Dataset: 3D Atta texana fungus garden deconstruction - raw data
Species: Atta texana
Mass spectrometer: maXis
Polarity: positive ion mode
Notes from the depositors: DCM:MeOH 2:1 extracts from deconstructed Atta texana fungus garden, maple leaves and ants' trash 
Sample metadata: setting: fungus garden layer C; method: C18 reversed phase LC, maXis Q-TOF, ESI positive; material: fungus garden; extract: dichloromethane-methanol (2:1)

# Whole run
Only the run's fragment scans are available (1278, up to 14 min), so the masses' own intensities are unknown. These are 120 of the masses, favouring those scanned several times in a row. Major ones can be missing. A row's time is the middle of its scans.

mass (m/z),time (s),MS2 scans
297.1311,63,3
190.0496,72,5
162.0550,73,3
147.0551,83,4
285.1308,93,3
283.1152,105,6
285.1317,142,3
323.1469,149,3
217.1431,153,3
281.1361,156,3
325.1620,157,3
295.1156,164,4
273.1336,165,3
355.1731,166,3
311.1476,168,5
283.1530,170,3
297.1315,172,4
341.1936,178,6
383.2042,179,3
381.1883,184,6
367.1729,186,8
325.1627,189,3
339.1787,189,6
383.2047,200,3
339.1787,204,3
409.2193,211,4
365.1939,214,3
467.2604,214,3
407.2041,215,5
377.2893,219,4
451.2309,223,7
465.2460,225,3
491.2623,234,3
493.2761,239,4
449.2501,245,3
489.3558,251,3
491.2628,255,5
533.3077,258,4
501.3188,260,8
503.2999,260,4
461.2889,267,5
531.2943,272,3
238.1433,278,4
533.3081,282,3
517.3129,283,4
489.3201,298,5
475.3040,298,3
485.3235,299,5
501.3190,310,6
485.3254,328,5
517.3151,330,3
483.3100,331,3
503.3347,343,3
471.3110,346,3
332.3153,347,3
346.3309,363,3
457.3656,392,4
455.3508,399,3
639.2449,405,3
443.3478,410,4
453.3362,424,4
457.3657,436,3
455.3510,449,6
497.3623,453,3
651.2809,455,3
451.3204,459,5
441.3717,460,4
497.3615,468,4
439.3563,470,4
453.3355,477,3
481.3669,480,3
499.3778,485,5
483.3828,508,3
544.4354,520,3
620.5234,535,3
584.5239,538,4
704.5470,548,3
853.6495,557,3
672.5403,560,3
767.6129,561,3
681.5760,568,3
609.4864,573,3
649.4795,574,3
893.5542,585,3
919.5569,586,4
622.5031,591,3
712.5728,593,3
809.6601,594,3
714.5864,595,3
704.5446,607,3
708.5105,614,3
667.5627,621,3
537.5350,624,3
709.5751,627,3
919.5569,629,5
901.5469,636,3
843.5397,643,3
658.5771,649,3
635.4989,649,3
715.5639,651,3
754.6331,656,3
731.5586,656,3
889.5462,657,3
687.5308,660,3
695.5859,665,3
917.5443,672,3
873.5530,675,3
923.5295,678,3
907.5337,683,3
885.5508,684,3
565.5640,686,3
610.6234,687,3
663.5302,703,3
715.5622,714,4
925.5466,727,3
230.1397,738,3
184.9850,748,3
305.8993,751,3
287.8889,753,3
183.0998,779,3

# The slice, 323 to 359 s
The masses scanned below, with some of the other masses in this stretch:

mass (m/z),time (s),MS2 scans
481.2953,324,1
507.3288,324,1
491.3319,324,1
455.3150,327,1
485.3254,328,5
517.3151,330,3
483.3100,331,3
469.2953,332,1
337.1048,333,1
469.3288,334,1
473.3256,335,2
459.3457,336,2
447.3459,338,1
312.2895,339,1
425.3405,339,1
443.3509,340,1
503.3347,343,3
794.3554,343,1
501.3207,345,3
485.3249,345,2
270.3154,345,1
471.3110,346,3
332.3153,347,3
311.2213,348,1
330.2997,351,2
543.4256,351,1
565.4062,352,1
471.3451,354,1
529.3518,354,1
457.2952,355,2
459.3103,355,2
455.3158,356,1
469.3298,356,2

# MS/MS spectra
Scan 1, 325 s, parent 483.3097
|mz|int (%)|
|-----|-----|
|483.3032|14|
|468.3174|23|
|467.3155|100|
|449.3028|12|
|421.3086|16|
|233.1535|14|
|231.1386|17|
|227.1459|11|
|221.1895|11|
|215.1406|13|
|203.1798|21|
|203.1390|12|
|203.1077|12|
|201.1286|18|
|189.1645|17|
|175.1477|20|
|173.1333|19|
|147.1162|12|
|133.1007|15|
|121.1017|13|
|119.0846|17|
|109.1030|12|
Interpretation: Ion formula C30H43O5+; adduct and structure open. Another ion of the same compound would help confirm this.

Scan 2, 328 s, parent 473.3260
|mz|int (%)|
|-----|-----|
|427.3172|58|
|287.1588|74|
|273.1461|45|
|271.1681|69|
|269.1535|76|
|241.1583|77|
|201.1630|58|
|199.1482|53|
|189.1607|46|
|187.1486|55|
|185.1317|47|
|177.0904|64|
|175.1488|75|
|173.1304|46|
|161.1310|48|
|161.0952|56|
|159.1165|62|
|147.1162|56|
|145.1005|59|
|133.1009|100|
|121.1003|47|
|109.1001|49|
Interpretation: Ion formula C29H45O5+; adduct and structure open.
Peaks:
  m/z 109.1001 C8H13+
  m/z 159.1165 C12H15+
  m/z 161.0952 C11H13O+
  m/z 175.1488 C13H19+
  m/z 177.0904 C11H13O2+
  m/z 185.1317 C14H17+
  m/z 187.1486 C14H19+
  m/z 199.1482 C15H19+
  m/z 201.1630 C15H21+
  m/z 241.1583 C17H21O+
  m/z 269.1535 C18H21O2+
  m/z 271.1681 C18H23O2+

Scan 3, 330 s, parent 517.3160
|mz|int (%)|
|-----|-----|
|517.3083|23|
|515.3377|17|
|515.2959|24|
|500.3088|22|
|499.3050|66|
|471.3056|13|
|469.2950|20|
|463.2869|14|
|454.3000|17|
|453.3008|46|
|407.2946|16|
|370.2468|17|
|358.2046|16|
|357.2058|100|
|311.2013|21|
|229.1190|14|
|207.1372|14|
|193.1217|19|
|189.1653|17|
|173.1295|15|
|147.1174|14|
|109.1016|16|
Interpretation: Ion formula C30H45O7+; adduct and structure open.
Peaks:
  m/z 109.1016 C8H13+
  m/z 193.1217 C12H17O2+
  m/z 207.1372 C13H19O2+
  m/z 311.2013 C21H27O2+
  m/z 357.2058 C22H29O4+
  m/z 407.2946 C28H39O2+
  m/z 453.3008 C29H41O4+ (loss of CH2O2 + H2O)
  m/z 469.2950 C29H41O5+ (loss of CH4O2)
  m/z 499.3050 C30H43O6+ (loss of H2O)

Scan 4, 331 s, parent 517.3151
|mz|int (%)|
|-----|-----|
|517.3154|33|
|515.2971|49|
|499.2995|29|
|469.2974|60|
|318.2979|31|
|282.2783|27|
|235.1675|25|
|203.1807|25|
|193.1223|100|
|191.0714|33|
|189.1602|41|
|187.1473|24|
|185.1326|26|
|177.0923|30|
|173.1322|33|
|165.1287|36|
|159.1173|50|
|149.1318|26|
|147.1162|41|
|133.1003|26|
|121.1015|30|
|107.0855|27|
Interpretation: Best ion formula, uncertain: C30H45O7+.

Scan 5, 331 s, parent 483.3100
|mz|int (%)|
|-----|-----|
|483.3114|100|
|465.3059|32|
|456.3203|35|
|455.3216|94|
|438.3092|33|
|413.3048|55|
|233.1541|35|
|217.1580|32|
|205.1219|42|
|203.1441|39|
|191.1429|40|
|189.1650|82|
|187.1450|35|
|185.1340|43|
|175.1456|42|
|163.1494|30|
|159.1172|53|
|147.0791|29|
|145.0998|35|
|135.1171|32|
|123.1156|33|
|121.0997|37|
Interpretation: Best ion formula, uncertain: C30H43O5+. Another ion of the same compound would help confirm this.

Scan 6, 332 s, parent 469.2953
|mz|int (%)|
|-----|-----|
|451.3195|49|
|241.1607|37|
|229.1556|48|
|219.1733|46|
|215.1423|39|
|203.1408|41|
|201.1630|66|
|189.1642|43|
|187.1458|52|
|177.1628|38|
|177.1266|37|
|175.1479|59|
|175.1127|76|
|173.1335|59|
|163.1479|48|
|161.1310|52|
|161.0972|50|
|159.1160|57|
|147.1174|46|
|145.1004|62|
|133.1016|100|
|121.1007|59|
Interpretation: Best ion formula, uncertain: C29H41O5+.
Peaks:
  m/z 159.1160 C12H15+
  m/z 163.1479 C12H19+
  m/z 175.1479 C13H19+
  m/z 177.1266 C12H17O+
  m/z 177.1628 C13H21+
  m/z 189.1642 C14H21+
  m/z 201.1630 C15H21+
  m/z 215.1423 C15H19O+
  m/z 219.1733 C15H23O+

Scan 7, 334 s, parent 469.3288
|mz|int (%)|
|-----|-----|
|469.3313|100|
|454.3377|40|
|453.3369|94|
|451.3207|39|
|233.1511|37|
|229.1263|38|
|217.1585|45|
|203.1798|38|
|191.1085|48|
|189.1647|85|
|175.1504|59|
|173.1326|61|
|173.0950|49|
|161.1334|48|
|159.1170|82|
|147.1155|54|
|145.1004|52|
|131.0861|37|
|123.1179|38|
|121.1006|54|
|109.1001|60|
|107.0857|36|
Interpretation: Ion formula C28H46NaO4+; adduct and structure open. Another ion of the same compound would help confirm this.

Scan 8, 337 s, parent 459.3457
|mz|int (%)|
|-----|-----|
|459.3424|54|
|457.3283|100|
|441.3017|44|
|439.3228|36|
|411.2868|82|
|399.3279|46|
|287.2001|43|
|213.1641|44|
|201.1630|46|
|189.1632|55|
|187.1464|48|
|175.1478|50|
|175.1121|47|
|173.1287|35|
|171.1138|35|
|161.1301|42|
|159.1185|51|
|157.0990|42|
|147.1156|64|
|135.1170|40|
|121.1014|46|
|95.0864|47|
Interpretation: No confident match or formula.

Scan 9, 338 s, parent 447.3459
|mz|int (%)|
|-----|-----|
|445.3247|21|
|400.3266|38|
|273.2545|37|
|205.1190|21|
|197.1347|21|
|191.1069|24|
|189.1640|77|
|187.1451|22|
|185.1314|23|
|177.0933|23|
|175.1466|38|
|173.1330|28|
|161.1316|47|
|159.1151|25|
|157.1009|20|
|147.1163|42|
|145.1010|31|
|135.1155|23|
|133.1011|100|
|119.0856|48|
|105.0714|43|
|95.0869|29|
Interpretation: Likely formula C28H46O4 ([M+H]+, ion C28H47O4+).

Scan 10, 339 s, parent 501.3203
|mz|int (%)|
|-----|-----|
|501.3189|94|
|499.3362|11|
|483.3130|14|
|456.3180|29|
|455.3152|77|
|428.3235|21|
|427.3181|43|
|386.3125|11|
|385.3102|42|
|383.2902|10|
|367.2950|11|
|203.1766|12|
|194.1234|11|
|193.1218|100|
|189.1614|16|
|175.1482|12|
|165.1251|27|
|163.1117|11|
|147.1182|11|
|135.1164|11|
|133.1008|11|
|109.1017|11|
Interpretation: Likely formula C30H44O6 ([M+H]+, ion C30H45O6+).
Peaks:
  m/z 109.1017 C8H13+
  m/z 163.1117 C11H15O+
  m/z 175.1482 C13H19+
  m/z 193.1218 C12H17O2+
  m/z 385.3102 C26H41O2+
  m/z 427.3181 C28H43O3+ (loss of C2H2O3)
  m/z 455.3152 C29H43O4+ (loss of CH2O2)
  m/z 501.3189 precursor

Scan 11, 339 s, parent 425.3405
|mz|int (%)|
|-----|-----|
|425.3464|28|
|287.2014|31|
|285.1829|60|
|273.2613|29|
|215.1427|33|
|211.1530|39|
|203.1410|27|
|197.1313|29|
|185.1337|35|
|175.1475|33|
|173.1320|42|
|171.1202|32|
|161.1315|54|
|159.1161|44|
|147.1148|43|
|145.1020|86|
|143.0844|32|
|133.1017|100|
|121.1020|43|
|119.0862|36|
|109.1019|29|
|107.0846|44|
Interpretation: Ion formula C29H45O2+; adduct and structure open.

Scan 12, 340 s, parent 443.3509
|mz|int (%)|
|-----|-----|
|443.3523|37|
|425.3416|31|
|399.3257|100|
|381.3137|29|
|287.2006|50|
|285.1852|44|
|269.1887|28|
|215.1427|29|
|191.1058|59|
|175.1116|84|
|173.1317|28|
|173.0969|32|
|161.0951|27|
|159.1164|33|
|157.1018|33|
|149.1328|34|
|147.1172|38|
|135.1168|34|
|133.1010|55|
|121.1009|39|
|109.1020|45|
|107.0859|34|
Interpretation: Ion formula C29H47O3+; adduct and structure open. Likely class: Steroids and steroid derivatives.
Peaks:
  m/z 107.0859 C8H11+
  m/z 109.1020 C8H13+
  m/z 149.1328 C11H17+
  m/z 157.1018 C12H13+
  m/z 159.1164 C12H15+
  m/z 161.0951 C11H13O+
  m/z 173.0969 C12H13O+
  m/z 173.1317 C13H17+
  m/z 175.1116 C12H15O+
  m/z 191.1058 C12H15O2+
  m/z 215.1427 C15H19O+
  m/z 269.1887 C19H25O+
  m/z 285.1852 C19H25O2+
  m/z 287.2006 C19H27O2+
  m/z 381.3137 C27H41O+ (loss of C2H6O2)
  m/z 399.3257 C27H43O2+ (loss of C2H4O)
  m/z 425.3416 C29H45O2+ (loss of H2O)
  m/z 443.3523 precursor

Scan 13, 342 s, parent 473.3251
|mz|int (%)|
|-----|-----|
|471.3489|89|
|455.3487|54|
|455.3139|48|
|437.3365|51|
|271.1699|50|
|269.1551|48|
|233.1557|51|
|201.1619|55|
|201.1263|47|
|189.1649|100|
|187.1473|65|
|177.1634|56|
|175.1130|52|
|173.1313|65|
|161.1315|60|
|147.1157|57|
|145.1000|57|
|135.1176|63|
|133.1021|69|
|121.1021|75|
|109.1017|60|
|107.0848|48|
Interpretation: Best ion formula, uncertain: C29H45O5+.

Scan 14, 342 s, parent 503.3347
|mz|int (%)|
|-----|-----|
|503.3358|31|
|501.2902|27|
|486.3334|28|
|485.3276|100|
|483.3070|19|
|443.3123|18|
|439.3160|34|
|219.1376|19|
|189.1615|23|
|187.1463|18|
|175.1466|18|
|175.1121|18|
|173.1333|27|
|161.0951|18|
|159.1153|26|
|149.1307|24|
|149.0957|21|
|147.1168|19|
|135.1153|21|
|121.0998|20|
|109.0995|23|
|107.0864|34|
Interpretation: Best ion formula, uncertain: C30H47O6+.
Peaks:
  m/z 149.0957 C10H13O+
  m/z 161.0951 C11H13O+
  m/z 173.1333 C13H17+
  m/z 175.1121 C12H15O+
  m/z 219.1376 C14H19O2+
  m/z 485.3276 C30H45O5+ (loss of H2O)
  m/z 503.3358 precursor

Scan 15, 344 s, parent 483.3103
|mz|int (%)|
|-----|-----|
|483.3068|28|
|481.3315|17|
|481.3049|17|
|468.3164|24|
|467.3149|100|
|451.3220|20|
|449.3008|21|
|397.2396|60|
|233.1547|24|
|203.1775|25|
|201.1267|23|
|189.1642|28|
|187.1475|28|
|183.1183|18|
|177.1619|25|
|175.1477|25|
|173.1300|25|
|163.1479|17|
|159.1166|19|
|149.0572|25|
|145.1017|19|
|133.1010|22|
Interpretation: Ion formula C30H43O5+; adduct and structure open. Another ion of the same compound would help confirm this.

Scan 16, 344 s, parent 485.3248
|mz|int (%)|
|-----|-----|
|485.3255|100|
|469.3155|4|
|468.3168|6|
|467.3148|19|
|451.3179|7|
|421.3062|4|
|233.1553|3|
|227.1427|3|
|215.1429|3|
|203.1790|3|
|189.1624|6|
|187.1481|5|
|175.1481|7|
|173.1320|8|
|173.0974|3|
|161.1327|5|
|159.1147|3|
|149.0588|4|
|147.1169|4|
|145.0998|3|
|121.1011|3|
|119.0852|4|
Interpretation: Likely formula C30H44O5 ([M+H]+, ion C30H45O5+).
Peaks:
  m/z 119.0852 C9H11+
  m/z 149.0588 C9H9O2+
  m/z 161.1327 C12H17+
  m/z 173.1320 C13H17+
  m/z 175.1481 C13H19+
  m/z 187.1481 C14H19+
  m/z 203.1790 C15H23+
  m/z 215.1429 C15H19O+
  m/z 227.1427 C16H19O+
  m/z 467.3148 C30H43O4+ (loss of H2O)
  m/z 485.3255 precursor

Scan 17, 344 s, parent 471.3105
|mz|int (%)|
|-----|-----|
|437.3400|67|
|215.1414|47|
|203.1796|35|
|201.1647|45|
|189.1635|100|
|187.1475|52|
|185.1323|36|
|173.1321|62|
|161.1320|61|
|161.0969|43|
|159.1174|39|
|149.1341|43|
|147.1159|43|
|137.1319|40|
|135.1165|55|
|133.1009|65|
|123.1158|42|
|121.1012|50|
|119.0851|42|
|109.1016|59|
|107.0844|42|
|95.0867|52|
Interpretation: Ion formula C29H43O5+; adduct and structure open.
Peaks:
  m/z 109.1016 C8H13+
  m/z 119.0851 C9H11+
  m/z 123.1158 C9H15+
  m/z 137.1319 C10H17+
  m/z 159.1174 C12H15+
  m/z 161.0969 C11H13O+
  m/z 161.1320 C12H17+
  m/z 173.1321 C13H17+
  m/z 185.1323 C14H17+
  m/z 187.1475 C14H19+
  m/z 189.1635 C14H21+
  m/z 203.1796 C15H23+

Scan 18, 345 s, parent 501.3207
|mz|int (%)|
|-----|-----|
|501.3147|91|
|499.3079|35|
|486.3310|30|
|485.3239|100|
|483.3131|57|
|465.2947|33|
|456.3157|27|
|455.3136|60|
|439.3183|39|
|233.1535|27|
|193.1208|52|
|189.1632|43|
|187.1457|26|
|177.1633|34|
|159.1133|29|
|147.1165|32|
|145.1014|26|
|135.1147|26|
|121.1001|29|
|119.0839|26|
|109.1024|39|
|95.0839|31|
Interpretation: No annotation.

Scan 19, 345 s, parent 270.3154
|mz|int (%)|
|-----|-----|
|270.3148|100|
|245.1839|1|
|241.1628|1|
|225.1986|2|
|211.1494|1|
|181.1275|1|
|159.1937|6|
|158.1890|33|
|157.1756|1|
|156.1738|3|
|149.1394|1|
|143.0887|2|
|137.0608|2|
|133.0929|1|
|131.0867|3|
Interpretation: Ion formula C18H40N+; adduct and structure open. A better scan would help confirm this.

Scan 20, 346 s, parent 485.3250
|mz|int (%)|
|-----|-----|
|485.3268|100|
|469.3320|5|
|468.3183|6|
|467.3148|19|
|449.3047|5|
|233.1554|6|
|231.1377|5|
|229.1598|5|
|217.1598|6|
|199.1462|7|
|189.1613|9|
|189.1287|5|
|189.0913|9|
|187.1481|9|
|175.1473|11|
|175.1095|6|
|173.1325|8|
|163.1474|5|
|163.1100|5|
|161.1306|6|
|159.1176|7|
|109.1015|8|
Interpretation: Likely formula C30H44O5 ([M+H]+, ion C30H45O5+).
Peaks:
  m/z 109.1015 C8H13+
  m/z 159.1176 C12H15+
  m/z 163.1474 C12H19+
  m/z 173.1325 C13H17+
  m/z 175.1473 C13H19+
  m/z 187.1481 C14H19+
  m/z 189.0913 C12H13O2+
  m/z 231.1377 C15H19O2+
  m/z 449.3047 C30H41O3+ (loss of 2 H2O)
  m/z 467.3148 C30H43O4+ (loss of H2O)
  m/z 485.3268 precursor

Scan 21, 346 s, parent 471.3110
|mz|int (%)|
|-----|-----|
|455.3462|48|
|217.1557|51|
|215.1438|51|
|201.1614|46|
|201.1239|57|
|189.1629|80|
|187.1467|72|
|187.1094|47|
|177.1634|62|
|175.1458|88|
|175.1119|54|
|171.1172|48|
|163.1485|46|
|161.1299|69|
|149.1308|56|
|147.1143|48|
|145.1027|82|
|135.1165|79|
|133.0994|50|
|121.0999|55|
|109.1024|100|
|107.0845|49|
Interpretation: Best ion formula, uncertain: C29H43O5+.

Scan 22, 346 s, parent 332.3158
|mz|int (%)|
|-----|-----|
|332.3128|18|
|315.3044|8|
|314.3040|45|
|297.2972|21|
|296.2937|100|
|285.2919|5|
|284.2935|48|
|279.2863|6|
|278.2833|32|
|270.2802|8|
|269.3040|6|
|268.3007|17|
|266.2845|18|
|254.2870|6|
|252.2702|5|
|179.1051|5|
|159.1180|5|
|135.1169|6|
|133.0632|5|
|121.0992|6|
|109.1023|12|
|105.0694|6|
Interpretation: Likely formula C19H41NO3 ([M+H]+, ion C19H42NO3+).
Peaks:
  m/z 105.0694 C8H9+
  m/z 266.2845 C18H36N+
  m/z 268.3007 C18H38N+ (loss of CH2O2 + H2O)
  m/z 270.2802 C17H36NO+ (loss of C2H6O2)
  m/z 278.2833 C19H36N+ (loss of 3 H2O)
  m/z 284.2935 C18H38NO+ (loss of CH4O2)
  m/z 296.2937 C19H38NO+ (loss of 2 H2O)
  m/z 314.3040 C19H40NO2+ (loss of H2O)
  m/z 332.3128 precursor

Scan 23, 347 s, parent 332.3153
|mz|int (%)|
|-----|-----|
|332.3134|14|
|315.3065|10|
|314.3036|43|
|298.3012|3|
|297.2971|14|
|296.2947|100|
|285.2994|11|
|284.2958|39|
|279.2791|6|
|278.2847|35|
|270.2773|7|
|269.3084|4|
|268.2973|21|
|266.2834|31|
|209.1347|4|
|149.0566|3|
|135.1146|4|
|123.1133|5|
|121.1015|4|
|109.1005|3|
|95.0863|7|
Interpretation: Likely formula C19H41NO3 ([M+H]+, ion C19H42NO3+).
Peaks:
  m/z 95.0863 C7H11+
  m/z 266.2834 C18H36N+
  m/z 278.2847 C19H36N+ (loss of 3 H2O)
  m/z 284.2958 C18H38NO+ (loss of CH4O2)
  m/z 296.2947 C19H38NO+ (loss of 2 H2O)
  m/z 314.3036 C19H40NO2+ (loss of H2O)
  m/z 332.3134 precursor

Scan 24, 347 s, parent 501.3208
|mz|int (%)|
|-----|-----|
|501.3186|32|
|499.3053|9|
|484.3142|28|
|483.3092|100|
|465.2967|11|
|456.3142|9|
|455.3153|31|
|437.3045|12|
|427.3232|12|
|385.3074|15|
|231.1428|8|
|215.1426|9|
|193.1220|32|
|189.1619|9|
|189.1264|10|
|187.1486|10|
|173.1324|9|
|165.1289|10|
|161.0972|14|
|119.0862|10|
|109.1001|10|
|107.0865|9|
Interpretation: Ion formula C30H45O6+; adduct and structure open.
Peaks:
  m/z 109.1001 C8H13+
  m/z 119.0862 C9H11+
  m/z 173.1324 C13H17+
  m/z 187.1486 C14H19+
  m/z 189.1264 C13H17O+
  m/z 193.1220 C12H17O2+
  m/z 215.1426 C15H19O+
  m/z 437.3045 C29H41O3+ (loss of CH2O2 + H2O)
  m/z 455.3153 C29H43O4+ (loss of CH2O2)
  m/z 483.3092 C30H43O5+ (loss of H2O)
  m/z 501.3186 precursor

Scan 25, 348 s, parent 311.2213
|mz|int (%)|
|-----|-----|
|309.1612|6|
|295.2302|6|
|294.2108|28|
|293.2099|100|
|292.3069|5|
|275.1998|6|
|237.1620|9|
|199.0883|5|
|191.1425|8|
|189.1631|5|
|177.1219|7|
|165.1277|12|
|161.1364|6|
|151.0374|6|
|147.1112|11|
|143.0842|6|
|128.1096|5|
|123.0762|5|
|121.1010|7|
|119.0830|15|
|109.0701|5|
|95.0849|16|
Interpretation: Likely formula C18H30O4 ([M+H]+, ion C18H31O4+).
Peaks:
  m/z 95.0849 C7H11+
  m/z 165.1277 C11H17O+
  m/z 189.1631 C14H21+
  m/z 191.1425 C13H19O+
  m/z 275.1998 C18H27O2+ (loss of 2 H2O)
  m/z 293.2099 C18H29O3+ (loss of H2O)

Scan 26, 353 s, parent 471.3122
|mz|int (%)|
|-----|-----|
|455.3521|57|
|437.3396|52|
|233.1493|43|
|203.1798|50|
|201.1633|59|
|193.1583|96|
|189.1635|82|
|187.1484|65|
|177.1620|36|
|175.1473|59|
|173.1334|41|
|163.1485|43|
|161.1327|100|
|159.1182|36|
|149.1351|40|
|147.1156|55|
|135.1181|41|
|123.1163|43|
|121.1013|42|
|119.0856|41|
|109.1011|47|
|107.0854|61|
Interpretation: Best ion formula, uncertain: C29H43O5+. A better scan would help confirm this.
Peaks:
  m/z 107.0854 C8H11+
  m/z 109.1011 C8H13+
  m/z 119.0856 C9H11+
  m/z 123.1163 C9H15+
  m/z 161.1327 C12H17+
  m/z 163.1485 C12H19+
  m/z 175.1473 C13H19+
  m/z 187.1484 C14H19+
  m/z 189.1635 C14H21+
  m/z 193.1583 C13H21O+
  m/z 201.1633 C15H21+
  m/z 203.1798 C15H23+

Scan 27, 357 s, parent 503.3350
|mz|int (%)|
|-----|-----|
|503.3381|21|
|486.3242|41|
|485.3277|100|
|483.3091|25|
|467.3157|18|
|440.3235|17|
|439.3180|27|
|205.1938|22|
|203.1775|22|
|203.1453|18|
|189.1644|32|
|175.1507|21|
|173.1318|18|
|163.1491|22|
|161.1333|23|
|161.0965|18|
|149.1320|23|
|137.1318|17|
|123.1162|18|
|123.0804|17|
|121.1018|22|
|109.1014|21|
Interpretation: Best ion formula, uncertain: C30H47O6+.
Peaks:
  m/z 109.1014 C8H13+
  m/z 123.0804 C8H11O+
  m/z 123.1162 C9H15+
  m/z 137.1318 C10H17+
  m/z 149.1320 C11H17+
  m/z 161.0965 C11H13O+
  m/z 161.1333 C12H17+
  m/z 173.1318 C13H17+
  m/z 189.1644 C14H21+
  m/z 439.3180 C29H43O3+ (loss of CH2O2 + H2O)
  m/z 467.3157 C30H43O4+ (loss of 2 H2O)
  m/z 485.3277 C30H45O5+ (loss of H2O)
  m/z 503.3381 precursor

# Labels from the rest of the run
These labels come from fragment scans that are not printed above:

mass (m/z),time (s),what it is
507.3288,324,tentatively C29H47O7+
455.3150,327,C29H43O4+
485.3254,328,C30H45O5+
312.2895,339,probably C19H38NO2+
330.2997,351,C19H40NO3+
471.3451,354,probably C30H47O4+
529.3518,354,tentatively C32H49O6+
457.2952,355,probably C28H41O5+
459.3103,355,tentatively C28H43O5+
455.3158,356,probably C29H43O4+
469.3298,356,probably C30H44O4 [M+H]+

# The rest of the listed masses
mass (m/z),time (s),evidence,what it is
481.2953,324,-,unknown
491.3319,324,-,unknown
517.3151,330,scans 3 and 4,C30H45O7+
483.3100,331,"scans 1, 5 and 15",probably C30H43O5+
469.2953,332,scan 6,tentatively C29H41O5+
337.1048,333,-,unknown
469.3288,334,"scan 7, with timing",probably [M+Na]+ of the molecule that gives 447.3459 (C28H46O4)
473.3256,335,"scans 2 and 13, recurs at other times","C29H45O5+ (perhaps background, or a peak's tail)"
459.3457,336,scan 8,unknown
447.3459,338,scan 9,probably C28H46O4 [M+H]+
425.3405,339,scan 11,probably C29H45O2+
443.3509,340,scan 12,C29H47O3+
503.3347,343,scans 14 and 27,tentatively C30H47O6+
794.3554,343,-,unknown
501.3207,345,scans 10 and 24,probably C30H44O6 [M+H]+
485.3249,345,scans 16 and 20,probably C30H44O5 [M+H]+
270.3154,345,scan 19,probably C18H40N+
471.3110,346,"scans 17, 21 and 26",C29H43O5+
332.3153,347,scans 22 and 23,probably C19H41NO3 [M+H]+
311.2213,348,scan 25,probably C18H30O4 [M+H]+
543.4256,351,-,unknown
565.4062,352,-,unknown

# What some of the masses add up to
- At 338 s, 2 masses probably come from one molecule, C28H46O4: 447.3459 [M+H]+ and 469.3288 [M+Na]+.